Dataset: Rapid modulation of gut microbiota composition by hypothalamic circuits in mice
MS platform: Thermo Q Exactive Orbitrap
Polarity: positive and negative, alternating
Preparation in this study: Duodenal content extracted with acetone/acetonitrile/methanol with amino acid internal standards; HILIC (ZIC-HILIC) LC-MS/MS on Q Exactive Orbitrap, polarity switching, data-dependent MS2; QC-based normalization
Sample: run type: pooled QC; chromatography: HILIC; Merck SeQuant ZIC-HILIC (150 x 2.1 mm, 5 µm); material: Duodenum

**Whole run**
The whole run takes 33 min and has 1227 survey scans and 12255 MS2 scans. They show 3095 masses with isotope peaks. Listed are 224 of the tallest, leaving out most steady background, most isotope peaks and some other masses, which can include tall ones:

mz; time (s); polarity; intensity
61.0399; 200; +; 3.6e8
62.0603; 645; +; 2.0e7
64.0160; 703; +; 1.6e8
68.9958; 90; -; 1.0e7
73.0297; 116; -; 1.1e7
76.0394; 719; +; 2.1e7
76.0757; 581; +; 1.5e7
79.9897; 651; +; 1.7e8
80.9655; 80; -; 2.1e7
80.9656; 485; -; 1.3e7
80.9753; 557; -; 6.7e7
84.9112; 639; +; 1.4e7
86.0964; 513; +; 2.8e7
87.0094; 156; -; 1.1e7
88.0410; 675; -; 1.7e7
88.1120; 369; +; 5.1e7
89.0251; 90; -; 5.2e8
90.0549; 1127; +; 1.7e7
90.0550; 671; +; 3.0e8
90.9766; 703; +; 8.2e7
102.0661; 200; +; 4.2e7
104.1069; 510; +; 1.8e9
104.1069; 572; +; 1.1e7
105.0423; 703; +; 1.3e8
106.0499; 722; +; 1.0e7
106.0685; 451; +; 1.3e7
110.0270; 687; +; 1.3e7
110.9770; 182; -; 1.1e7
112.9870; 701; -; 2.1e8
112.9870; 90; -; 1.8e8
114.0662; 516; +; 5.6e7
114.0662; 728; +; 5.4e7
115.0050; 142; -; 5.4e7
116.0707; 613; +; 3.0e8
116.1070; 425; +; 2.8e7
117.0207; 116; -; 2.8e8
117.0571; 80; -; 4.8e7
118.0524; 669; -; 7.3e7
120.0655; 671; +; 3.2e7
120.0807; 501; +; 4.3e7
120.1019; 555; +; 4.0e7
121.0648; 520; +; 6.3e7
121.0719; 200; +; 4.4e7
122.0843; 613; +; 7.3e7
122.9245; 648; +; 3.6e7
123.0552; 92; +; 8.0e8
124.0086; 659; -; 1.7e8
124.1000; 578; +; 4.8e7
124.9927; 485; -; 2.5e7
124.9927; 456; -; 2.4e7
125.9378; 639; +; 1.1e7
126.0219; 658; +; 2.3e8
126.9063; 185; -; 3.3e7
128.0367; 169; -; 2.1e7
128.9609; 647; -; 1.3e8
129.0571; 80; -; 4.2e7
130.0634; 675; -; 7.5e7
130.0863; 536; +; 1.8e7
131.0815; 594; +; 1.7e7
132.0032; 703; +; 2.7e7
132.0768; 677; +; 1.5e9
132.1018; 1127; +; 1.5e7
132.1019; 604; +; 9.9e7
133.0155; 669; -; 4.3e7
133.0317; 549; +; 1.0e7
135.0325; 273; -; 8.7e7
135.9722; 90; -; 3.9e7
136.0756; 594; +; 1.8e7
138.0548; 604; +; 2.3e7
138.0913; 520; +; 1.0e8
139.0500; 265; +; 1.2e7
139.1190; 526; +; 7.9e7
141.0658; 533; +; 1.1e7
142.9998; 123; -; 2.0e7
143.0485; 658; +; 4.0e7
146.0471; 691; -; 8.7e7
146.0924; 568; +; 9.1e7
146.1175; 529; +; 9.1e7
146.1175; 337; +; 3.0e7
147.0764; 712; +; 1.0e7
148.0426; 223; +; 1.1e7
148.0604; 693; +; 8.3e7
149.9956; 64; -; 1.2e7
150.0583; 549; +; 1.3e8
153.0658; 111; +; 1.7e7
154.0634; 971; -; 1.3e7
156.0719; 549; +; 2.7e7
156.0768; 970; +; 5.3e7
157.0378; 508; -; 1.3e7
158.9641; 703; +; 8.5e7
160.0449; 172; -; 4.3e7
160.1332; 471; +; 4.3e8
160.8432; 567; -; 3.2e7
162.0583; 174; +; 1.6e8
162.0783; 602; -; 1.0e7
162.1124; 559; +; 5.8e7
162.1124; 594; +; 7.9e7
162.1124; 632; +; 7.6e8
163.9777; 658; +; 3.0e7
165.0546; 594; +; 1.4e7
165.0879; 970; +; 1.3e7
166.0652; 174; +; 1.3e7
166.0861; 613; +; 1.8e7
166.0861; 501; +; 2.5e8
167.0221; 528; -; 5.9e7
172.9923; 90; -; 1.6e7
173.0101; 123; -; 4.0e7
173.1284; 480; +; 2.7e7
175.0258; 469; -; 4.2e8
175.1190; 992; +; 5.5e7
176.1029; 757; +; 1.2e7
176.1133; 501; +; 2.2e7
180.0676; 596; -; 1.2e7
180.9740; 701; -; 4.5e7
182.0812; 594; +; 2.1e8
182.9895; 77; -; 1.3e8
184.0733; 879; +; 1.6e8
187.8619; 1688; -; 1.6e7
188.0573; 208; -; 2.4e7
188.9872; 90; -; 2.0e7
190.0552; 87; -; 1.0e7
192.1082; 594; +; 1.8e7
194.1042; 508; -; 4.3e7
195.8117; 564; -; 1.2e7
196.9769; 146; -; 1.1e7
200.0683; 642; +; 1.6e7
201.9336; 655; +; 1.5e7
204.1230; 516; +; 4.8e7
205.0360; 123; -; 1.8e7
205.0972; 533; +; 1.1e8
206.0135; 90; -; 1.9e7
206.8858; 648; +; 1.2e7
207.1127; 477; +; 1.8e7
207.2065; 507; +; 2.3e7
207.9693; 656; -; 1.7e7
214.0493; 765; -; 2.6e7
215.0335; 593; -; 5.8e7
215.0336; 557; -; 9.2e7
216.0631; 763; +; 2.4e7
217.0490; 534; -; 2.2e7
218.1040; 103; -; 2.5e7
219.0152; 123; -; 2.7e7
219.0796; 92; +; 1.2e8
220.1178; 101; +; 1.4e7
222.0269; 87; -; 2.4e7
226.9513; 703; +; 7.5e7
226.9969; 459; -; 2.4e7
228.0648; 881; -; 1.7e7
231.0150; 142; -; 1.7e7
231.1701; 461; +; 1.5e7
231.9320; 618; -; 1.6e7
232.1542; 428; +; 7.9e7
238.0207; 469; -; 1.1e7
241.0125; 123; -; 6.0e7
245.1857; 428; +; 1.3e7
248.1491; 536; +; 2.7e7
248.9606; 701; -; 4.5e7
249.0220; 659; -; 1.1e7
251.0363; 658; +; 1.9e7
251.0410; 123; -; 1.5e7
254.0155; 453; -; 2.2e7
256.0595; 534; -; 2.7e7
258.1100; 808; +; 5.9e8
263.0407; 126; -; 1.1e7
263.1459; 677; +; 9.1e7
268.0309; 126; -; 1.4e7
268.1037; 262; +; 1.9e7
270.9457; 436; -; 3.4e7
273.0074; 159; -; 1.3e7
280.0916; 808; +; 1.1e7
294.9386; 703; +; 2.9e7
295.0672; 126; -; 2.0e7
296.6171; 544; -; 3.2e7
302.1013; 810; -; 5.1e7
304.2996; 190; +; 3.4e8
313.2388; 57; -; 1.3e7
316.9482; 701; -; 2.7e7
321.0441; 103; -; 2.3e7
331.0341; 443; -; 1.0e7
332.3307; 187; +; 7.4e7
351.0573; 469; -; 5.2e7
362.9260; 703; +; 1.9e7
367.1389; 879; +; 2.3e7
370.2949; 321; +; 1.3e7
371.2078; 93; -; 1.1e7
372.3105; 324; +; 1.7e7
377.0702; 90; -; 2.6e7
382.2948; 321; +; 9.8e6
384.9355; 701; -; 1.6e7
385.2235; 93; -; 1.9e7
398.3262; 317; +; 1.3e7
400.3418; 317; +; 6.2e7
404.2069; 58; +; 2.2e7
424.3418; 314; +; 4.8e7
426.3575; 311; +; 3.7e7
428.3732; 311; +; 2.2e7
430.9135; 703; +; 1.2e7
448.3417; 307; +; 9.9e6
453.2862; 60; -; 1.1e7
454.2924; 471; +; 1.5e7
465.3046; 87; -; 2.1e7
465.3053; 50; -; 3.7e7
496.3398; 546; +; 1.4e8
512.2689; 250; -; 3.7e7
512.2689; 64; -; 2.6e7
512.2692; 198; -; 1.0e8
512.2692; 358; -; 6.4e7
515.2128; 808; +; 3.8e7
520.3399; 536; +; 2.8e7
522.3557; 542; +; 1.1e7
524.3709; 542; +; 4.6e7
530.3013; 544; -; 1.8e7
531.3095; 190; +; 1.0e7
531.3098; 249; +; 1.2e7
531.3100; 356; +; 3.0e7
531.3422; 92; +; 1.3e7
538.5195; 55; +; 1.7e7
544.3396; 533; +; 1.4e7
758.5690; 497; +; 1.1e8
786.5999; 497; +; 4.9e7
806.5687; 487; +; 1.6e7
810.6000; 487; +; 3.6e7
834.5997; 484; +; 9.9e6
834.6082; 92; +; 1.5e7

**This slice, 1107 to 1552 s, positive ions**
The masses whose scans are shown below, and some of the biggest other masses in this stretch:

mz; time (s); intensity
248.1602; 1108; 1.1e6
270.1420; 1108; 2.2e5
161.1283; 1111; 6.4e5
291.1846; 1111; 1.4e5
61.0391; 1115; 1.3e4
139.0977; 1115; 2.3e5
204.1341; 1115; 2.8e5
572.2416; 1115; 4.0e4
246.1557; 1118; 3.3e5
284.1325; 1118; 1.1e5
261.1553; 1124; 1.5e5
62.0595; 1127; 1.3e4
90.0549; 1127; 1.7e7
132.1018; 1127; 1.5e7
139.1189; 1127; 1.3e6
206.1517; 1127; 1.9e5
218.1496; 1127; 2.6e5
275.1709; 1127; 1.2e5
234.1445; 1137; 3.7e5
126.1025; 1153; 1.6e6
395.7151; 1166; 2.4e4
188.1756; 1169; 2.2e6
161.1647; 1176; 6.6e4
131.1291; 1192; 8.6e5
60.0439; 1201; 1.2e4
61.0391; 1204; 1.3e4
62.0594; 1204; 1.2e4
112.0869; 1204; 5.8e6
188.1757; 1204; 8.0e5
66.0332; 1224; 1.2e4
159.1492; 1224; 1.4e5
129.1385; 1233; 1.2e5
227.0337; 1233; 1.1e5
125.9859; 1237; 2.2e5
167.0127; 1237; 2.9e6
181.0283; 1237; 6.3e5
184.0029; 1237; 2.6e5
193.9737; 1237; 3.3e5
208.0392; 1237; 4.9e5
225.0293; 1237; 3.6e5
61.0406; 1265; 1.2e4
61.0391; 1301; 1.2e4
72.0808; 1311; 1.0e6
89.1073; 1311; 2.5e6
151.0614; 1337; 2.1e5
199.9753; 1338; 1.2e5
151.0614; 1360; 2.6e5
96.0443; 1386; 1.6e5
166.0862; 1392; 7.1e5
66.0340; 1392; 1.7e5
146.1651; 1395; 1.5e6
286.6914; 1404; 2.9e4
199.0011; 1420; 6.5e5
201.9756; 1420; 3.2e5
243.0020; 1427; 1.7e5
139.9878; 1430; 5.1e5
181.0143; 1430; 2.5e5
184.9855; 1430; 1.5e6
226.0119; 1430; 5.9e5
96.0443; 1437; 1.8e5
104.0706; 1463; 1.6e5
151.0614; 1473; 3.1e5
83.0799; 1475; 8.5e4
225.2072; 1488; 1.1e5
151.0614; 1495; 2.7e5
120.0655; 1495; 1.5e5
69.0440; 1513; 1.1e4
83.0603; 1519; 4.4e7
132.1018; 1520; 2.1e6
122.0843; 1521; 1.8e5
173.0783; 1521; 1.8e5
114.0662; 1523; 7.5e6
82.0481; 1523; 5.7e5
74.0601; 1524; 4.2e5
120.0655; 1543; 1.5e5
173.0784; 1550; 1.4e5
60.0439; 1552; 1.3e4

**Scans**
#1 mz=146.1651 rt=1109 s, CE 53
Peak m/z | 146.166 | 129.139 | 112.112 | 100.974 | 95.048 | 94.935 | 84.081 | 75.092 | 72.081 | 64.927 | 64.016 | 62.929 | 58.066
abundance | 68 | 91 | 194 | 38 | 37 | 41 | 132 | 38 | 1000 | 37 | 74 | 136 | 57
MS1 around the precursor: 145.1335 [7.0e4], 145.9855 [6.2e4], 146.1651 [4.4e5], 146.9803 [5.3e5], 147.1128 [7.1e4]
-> [M+H]+, C7H19N3, NCCCCNCCCN, spermidine [level 2]. Compound class: Organic nitrogen compounds / Organonitrogen compounds.
Peak formulas, by exact mass: 58.066: C3H8N+ (C4H12N2 lost); 72.081: C4H10N+ from *CCCCN; 75.092: C3H11N2+ (C4H9N lost); 129.139: C7H17N2+ (NH3 lost); 146.166: C7H20N3+ precursor

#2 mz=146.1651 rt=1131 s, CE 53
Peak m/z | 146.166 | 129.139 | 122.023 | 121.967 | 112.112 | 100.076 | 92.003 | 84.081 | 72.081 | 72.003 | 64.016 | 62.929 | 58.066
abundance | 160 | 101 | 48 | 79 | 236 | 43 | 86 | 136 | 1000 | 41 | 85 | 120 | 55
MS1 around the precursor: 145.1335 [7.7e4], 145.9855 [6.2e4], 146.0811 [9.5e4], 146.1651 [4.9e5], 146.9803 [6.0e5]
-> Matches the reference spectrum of spermidine. Formula C7H19N3, ion [M+H]+, structure NCCCCNCCCN. Belongs to Organic nitrogen compounds > Organonitrogen compounds.
Peak formulas, by exact mass: 58.066: C3H8N+ (C4H12N2 lost); 72.081: C4H10N+ from *CCCCN; 129.139: C7H17N2+ (NH3 lost); 146.166: C7H20N3+ precursor

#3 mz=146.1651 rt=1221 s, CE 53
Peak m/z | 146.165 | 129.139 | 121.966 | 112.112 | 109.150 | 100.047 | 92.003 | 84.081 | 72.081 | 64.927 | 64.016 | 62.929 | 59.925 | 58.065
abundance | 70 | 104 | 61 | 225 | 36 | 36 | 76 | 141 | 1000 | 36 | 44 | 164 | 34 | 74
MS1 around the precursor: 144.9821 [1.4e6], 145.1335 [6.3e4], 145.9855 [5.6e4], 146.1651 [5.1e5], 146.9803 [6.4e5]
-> Level 2: spermidine | C7H19N3 | [M+H]+ | NCCCCNCCCN.
Peak formulas, by exact mass: 58.065: C3H8N+ (C4H12N2 lost); 72.081: C4H10N+ from *CCCCN; 129.139: C7H17N2+ (NH3 lost); 146.165: C7H20N3+ precursor

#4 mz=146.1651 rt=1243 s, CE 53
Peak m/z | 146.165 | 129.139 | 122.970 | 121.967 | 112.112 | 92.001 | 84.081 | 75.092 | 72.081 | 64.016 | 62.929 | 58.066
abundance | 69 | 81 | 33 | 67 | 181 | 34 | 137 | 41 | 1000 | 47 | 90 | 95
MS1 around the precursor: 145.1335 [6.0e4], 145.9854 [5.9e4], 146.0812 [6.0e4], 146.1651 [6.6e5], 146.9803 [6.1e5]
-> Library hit: spermidine; C7H19N3; [M+H]+; NCCCCNCCCN.
Peak formulas, by exact mass: 58.066: C3H8N+ (C4H12N2 lost); 72.081: C4H10N+ from *CCCCN; 75.092: C3H11N2+ (C4H9N lost); 129.139: C7H17N2+ (NH3 lost); 146.165: C7H20N3+ precursor

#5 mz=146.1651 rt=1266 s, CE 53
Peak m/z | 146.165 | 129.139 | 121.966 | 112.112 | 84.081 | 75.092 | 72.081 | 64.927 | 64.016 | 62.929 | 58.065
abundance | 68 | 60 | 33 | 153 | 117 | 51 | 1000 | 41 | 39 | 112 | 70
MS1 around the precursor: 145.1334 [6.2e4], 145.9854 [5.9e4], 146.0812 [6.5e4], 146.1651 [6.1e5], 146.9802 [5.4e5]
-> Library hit: spermidine; C7H19N3; [M+H]+; NCCCCNCCCN. Belongs to Organic nitrogen compounds / Organonitrogen compounds.
Peak formulas, by exact mass: 58.065: C3H8N+ (C4H12N2 lost); 72.081: C4H10N+ from *CCCCN; 75.092: C3H11N2+ (C4H9N lost); 129.139: C7H17N2+ (NH3 lost); 146.165: C7H20N3+ precursor

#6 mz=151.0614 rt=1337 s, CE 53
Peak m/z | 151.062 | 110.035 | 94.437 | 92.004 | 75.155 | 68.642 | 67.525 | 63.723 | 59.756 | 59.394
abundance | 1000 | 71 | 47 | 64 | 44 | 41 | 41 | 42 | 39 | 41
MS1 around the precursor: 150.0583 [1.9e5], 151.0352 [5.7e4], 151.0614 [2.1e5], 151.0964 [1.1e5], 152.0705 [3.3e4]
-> The ion is C6H7N4O+. This scan alone may not settle the call.

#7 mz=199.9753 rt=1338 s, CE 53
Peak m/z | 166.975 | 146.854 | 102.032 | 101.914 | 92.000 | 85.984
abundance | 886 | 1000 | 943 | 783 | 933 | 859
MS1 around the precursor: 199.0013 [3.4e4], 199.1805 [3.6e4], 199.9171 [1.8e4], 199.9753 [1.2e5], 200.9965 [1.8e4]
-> Likely inorganic or metal-containing ion. Estimated probability 0.65.

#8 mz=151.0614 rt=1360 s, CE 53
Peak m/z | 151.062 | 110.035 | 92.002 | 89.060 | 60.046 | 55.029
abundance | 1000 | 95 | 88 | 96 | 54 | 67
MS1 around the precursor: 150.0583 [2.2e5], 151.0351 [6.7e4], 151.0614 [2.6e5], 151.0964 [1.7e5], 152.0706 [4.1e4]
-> Ion formula probably C6H7N4O+. Estimated probability 0.51.
Peak formulas, by exact mass: 55.029: C2H3N2+ (C4H4N2O lost); 92.002: C4N2O+•; 110.035: C4H4N3O+ (C2H3N lost); 151.062: C6H7N4O+ precursor

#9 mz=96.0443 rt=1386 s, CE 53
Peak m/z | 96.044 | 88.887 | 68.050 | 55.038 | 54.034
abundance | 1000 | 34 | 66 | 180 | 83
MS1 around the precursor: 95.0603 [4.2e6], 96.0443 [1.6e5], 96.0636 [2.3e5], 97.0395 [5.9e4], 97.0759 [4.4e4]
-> The ion is C5H6NO+. The spectrum may be mixed.

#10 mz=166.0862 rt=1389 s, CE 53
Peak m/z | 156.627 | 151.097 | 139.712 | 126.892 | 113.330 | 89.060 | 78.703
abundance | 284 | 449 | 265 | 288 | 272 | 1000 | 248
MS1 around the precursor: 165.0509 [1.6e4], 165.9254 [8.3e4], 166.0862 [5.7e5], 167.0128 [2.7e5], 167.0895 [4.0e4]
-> Ion formula probably C9H12NO2+. Much of the strong signal is not assigned to this ion.

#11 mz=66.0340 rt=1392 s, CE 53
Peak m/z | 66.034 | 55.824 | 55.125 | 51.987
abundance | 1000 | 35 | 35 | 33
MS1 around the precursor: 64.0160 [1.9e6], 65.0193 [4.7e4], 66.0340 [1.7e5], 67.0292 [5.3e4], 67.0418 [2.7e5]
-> Ion formula probably C4H4N+. Another ion of the same compound would help confirm this.

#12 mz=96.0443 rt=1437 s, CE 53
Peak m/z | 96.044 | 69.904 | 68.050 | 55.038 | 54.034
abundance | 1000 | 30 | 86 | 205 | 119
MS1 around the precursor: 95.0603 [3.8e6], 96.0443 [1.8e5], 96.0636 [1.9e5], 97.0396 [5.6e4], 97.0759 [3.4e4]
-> The ion is C5H6NO+. The spectrum may be mixed.

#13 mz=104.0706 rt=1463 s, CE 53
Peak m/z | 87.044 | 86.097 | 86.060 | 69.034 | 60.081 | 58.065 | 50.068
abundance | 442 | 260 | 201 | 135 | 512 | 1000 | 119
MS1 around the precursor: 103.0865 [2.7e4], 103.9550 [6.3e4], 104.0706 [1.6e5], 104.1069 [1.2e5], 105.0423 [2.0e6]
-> C4H10NO2+; most likely C4H9NO2 as [M+H]+. No structure assigned. Estimated probability 0.86. The spectrum may be mixed.
Peak formulas, by exact mass: 58.065: C3H8N+ (CH2O2 lost); 60.081: C3H10N+ (CO2 lost); 69.034: C4H5O+ (H2O + NH3 lost); 86.060: C4H8NO+ (H2O lost); 87.044: C4H7O2+ (NH3 lost)

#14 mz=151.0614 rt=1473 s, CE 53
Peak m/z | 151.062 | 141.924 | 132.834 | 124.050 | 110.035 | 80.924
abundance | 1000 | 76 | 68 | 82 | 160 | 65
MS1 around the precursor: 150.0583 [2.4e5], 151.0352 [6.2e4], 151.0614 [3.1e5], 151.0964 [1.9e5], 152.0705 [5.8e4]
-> Ion formula probably C6H7N4O+. Estimated probability 0.88.
Peak formulas, by exact mass: 110.035: C4H4N3O+ (C2H3N lost); 124.050: C5H6N3O+ (HCN lost); 151.062: C6H7N4O+ precursor

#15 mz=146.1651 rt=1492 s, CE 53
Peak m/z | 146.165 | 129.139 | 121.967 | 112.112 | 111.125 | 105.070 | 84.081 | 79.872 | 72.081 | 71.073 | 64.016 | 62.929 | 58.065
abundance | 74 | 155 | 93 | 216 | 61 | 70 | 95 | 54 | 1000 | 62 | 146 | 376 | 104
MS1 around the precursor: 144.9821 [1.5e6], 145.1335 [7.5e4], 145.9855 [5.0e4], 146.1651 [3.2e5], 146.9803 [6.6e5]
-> [M+H]+ of C7H19N3, probably spermidine, NCCCCNCCCN. Estimated probability 0.89. Likely class: Organonitrogen compounds.
Possible structures for C7H19N3 [M+H]+ (probability): spermidine, NCCCCNCCCN 0.89; something else 0.11
Peak formulas, by exact mass: 58.065: C3H8N+ (C4H12N2 lost); 72.081: C4H10N+ from *CCCCN; 129.139: C7H17N2+ (NH3 lost); 146.165: C7H20N3+ precursor

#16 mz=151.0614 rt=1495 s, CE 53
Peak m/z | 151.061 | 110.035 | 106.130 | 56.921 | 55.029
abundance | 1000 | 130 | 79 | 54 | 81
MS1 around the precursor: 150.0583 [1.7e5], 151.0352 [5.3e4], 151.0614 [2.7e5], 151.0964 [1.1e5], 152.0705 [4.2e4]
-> Ion formula probably C6H7N4O+. Estimated probability 0.88.
Peak formulas, by exact mass: 55.029: C2H3N2+ (C4H4N2O lost); 110.035: C4H4N3O+ (C2H3N lost); 151.061: C6H7N4O+ precursor

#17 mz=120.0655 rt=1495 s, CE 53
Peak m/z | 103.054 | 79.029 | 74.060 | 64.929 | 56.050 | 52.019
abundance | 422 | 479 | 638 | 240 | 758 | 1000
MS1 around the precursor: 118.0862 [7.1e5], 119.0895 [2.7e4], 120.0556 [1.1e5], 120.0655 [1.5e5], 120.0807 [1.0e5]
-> [M+H]+ of C4H9NO3; a weak lead is threonine, CC(O)C(N)C(=O)O or something close to it. Estimated probability 0.54. The spectrum may be mixed.
Possible structures for C4H9NO3 [M+H]+ (probability): threonine, CC(O)C(N)C(=O)O 0.31; O=C(O)CNCCO 0.10; Homoserine, NC(CCO)C(=O)O 0.07; something else 0.52
Peak formulas, by exact mass: 52.019: C3H2N+; 56.050: C3H6N+ (CH2O2 + H2O lost); 74.060: C3H8NO+ (CH2O2 lost)

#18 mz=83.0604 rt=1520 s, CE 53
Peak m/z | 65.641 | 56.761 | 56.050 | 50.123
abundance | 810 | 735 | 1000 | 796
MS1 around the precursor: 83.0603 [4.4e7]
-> The ion is C4H7N2+. This scan alone may not settle the call. Much of the strong signal is not assigned to this ion.

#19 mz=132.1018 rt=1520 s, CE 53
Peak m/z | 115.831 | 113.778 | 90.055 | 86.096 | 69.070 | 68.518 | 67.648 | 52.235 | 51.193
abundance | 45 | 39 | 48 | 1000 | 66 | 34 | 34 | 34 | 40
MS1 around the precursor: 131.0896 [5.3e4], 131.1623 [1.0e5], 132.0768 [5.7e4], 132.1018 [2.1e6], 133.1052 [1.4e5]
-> [M+H]+ of C6H13NO2; a weak lead is Leucine, CC(C)CC(N)C(=O)O or something close to it. Estimated probability 0.55. Likely class: Carboxylic acids and derivatives.
Possible structures for C6H13NO2 [M+H]+ (probability): Leucine, CC(C)CC(N)C(=O)O 0.39; Isoleucine, CCC(C)C(N)C(=O)O 0.10; something else 0.51
Peak formulas, by exact mass: 69.070: C5H9+ (CH5NO2 lost); 86.096: C5H12N+ (CH2O2 lost); 90.055: C3H8NO2+ (C3H6 lost)

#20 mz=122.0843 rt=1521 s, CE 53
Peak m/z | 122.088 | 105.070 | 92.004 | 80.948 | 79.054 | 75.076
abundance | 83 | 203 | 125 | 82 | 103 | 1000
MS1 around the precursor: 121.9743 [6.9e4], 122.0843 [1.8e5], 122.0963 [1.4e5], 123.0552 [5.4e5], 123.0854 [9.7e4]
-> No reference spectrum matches. No formula scored well. Small ions: 79.054 C6H7+. The spectrum may be mixed.

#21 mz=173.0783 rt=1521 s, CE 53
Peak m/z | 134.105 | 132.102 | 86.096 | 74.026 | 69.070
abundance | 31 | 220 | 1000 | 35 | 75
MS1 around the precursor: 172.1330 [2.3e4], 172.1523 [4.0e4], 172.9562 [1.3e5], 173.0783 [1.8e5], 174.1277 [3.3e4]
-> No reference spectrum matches. No formula scored well.

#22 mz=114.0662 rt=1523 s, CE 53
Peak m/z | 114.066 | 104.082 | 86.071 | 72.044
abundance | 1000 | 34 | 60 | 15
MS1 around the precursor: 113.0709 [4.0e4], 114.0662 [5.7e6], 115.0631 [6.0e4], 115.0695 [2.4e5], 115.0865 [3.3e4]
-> [M+H]+ of C4H7N3O, probably Creatinine, CN1CC(=O)NC1=N. Estimated probability 0.71.
Possible structures (probability): Creatinine, CN1CC(=O)NC1=N as [M+H]+ 0.71; Creatine, CN(CC(=O)O)C(=N)N as [M+H-H2O]+ 0.05; something else 0.24
Peak formulas, by exact mass: 72.044: C3H6NO+ (CH2N2 lost); 86.071: C3H8N3+ (CO lost); 114.066: C4H8N3O+ precursor

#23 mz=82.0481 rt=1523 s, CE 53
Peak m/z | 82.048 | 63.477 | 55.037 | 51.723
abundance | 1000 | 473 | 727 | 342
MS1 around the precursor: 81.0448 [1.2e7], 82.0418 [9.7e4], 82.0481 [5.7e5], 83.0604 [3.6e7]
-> The ion is C4H5N2+. The selected precursor is its M+1 isotope peak.

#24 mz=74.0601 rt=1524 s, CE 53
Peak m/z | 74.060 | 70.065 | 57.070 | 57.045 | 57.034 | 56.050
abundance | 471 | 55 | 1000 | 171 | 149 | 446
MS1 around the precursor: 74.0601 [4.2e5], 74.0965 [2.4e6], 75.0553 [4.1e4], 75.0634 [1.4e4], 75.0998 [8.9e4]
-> C3H8NO+; most likely C3H7NO as [M+H]+. No structure assigned. The spectrum may be mixed.

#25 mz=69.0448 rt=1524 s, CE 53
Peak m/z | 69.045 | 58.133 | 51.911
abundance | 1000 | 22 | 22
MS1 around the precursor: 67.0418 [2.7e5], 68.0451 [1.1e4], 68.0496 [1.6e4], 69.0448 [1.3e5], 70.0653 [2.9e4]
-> Ion formula probably C3H5N2+. Possibly formed in the source.

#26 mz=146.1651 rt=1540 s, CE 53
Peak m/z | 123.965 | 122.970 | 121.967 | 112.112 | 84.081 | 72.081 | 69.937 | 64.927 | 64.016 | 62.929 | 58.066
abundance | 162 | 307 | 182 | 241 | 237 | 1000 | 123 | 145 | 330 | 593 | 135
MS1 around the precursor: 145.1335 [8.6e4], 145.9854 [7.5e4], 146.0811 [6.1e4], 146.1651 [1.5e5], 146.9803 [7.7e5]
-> [M+H]+ of C7H19N3, probably spermidine, NCCCCNCCCN. Much of the strong signal is not assigned to this ion. The spectrum may be mixed.

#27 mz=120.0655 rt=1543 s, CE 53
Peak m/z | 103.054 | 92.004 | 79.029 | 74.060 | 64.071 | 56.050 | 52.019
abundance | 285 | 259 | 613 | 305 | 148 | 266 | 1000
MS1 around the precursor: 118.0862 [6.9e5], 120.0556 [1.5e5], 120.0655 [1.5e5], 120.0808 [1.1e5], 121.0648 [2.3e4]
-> [M+H]+ of C4H9NO3; a weak lead is threonine, CC(O)C(N)C(=O)O or something close to it. Estimated probability 0.54. The spectrum may be mixed.
Possible structures for C4H9NO3 [M+H]+ (probability): threonine, CC(O)C(N)C(=O)O 0.31; O=C(O)CNCCO 0.10; Homoserine, NC(CCO)C(=O)O 0.07; something else 0.52
Peak formulas, by exact mass: 52.019: C3H2N+; 56.050: C3H6N+ (CH2O2 + H2O lost); 74.060: C3H8NO+ (CH2O2 lost)

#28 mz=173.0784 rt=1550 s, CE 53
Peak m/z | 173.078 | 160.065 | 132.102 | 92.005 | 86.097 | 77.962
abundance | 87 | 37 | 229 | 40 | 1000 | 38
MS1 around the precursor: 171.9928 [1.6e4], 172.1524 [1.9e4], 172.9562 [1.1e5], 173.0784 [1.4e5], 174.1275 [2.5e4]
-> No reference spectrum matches. No formula scored well.

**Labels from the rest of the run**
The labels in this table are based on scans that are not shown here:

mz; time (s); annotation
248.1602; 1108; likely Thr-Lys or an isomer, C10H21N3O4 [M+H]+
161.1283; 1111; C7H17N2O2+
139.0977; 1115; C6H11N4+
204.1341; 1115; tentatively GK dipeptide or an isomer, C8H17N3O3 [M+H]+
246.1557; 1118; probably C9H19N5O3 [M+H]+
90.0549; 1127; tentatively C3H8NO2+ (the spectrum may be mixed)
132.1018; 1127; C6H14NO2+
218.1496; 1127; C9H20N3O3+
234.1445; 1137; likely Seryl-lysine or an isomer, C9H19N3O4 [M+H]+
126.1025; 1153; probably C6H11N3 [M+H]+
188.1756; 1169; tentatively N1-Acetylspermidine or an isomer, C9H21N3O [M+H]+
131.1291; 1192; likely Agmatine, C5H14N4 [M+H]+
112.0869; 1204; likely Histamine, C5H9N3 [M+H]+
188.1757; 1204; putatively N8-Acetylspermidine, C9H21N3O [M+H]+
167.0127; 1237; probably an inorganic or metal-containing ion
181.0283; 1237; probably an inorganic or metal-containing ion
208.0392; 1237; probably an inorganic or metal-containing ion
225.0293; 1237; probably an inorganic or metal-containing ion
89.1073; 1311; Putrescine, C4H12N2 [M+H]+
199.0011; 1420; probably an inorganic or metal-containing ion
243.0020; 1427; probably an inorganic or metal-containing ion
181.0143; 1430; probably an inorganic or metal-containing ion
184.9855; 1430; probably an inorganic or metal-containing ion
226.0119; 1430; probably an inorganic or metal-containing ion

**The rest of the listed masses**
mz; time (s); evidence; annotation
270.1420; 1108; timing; probably [M+Na]+ of the molecule that gives 248.1602 (likely Thr-Lys or an isomer)
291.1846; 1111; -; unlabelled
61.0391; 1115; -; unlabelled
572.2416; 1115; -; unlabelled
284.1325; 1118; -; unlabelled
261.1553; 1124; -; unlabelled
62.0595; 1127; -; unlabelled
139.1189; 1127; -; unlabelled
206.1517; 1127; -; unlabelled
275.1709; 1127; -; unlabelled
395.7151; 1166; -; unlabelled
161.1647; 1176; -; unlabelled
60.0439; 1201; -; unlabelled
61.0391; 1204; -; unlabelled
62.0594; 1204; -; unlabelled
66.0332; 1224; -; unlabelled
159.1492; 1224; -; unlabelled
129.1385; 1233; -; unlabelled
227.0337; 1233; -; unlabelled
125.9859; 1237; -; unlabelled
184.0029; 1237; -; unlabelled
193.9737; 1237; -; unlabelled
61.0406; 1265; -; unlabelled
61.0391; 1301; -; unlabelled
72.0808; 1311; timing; probably [M+H-NH3]+ of the molecule that gives 89.1073 (Putrescine)
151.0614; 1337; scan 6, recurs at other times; probably C6H7N4O+ (perhaps background, or a peak's tail)
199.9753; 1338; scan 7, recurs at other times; probably an inorganic or metal-containing ion (perhaps background, or a peak's tail)
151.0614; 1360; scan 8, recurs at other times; tentatively C6H7N4O+ (perhaps background, or a peak's tail)
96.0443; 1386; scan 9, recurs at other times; probably C5H6NO+ (the spectrum may be mixed) (perhaps background, or a peak's tail)
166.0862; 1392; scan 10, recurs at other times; tentatively C9H12NO2+ (the spectrum may be mixed) (perhaps background, or a peak's tail)
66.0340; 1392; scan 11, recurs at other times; tentatively C4H4N+ (perhaps background, or a peak's tail)
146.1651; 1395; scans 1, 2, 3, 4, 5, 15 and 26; putatively spermidine, C7H19N3 [M+H]+
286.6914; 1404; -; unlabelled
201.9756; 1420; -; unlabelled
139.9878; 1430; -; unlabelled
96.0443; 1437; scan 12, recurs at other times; probably C5H6NO+ (the spectrum may be mixed) (perhaps background, or a peak's tail)
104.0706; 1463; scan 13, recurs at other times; probably C4H9NO2 [M+H]+ (the spectrum may be mixed) (perhaps background, or a peak's tail)
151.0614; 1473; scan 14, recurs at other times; tentatively C6H7N4O+ (perhaps background, or a peak's tail)
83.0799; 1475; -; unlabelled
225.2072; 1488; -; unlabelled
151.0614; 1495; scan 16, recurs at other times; tentatively C6H7N4O+ (perhaps background, or a peak's tail)
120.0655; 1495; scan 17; tentatively threonine or an isomer, C4H9NO3 [M+H]+ (the spectrum may be mixed)
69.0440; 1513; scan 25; tentatively C3H5N2+
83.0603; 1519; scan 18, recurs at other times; probably C4H7N2+ (the spectrum may be mixed) (perhaps background, or a peak's tail)
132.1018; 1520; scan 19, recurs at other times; tentatively Leucine or an isomer, C6H13NO2 [M+H]+ (perhaps background, or a peak's tail)
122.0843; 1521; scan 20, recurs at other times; unlabelled (perhaps background, or a peak's tail)
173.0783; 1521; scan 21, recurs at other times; unlabelled (perhaps background, or a peak's tail)
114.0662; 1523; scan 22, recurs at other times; likely Creatinine, C4H7N3O [M+H]+ (perhaps background, or a peak's tail)
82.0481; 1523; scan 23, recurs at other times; perhaps an isotope peak of C4H5N2+ (perhaps background, or a peak's tail)
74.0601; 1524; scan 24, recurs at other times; probably C3H7NO [M+H]+ (the spectrum may be mixed) (perhaps background, or a peak's tail)
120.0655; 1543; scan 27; tentatively threonine or an isomer, C4H9NO3 [M+H]+ (the spectrum may be mixed)
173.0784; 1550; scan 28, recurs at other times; unlabelled (perhaps background, or a peak's tail)
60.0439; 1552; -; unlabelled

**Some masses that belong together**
- At 1108 s, 2 masses probably come from one molecule, likely Thr-Lys or an isomer (C10H21N3O4): 248.1602 [M+H]+ and 270.1420 [M+Na]+.
- At 1311 s, 2 masses probably come from one molecule, Putrescine (C4H12N2): 89.1073 [M+H]+ and 72.0808 [M+H-NH3]+.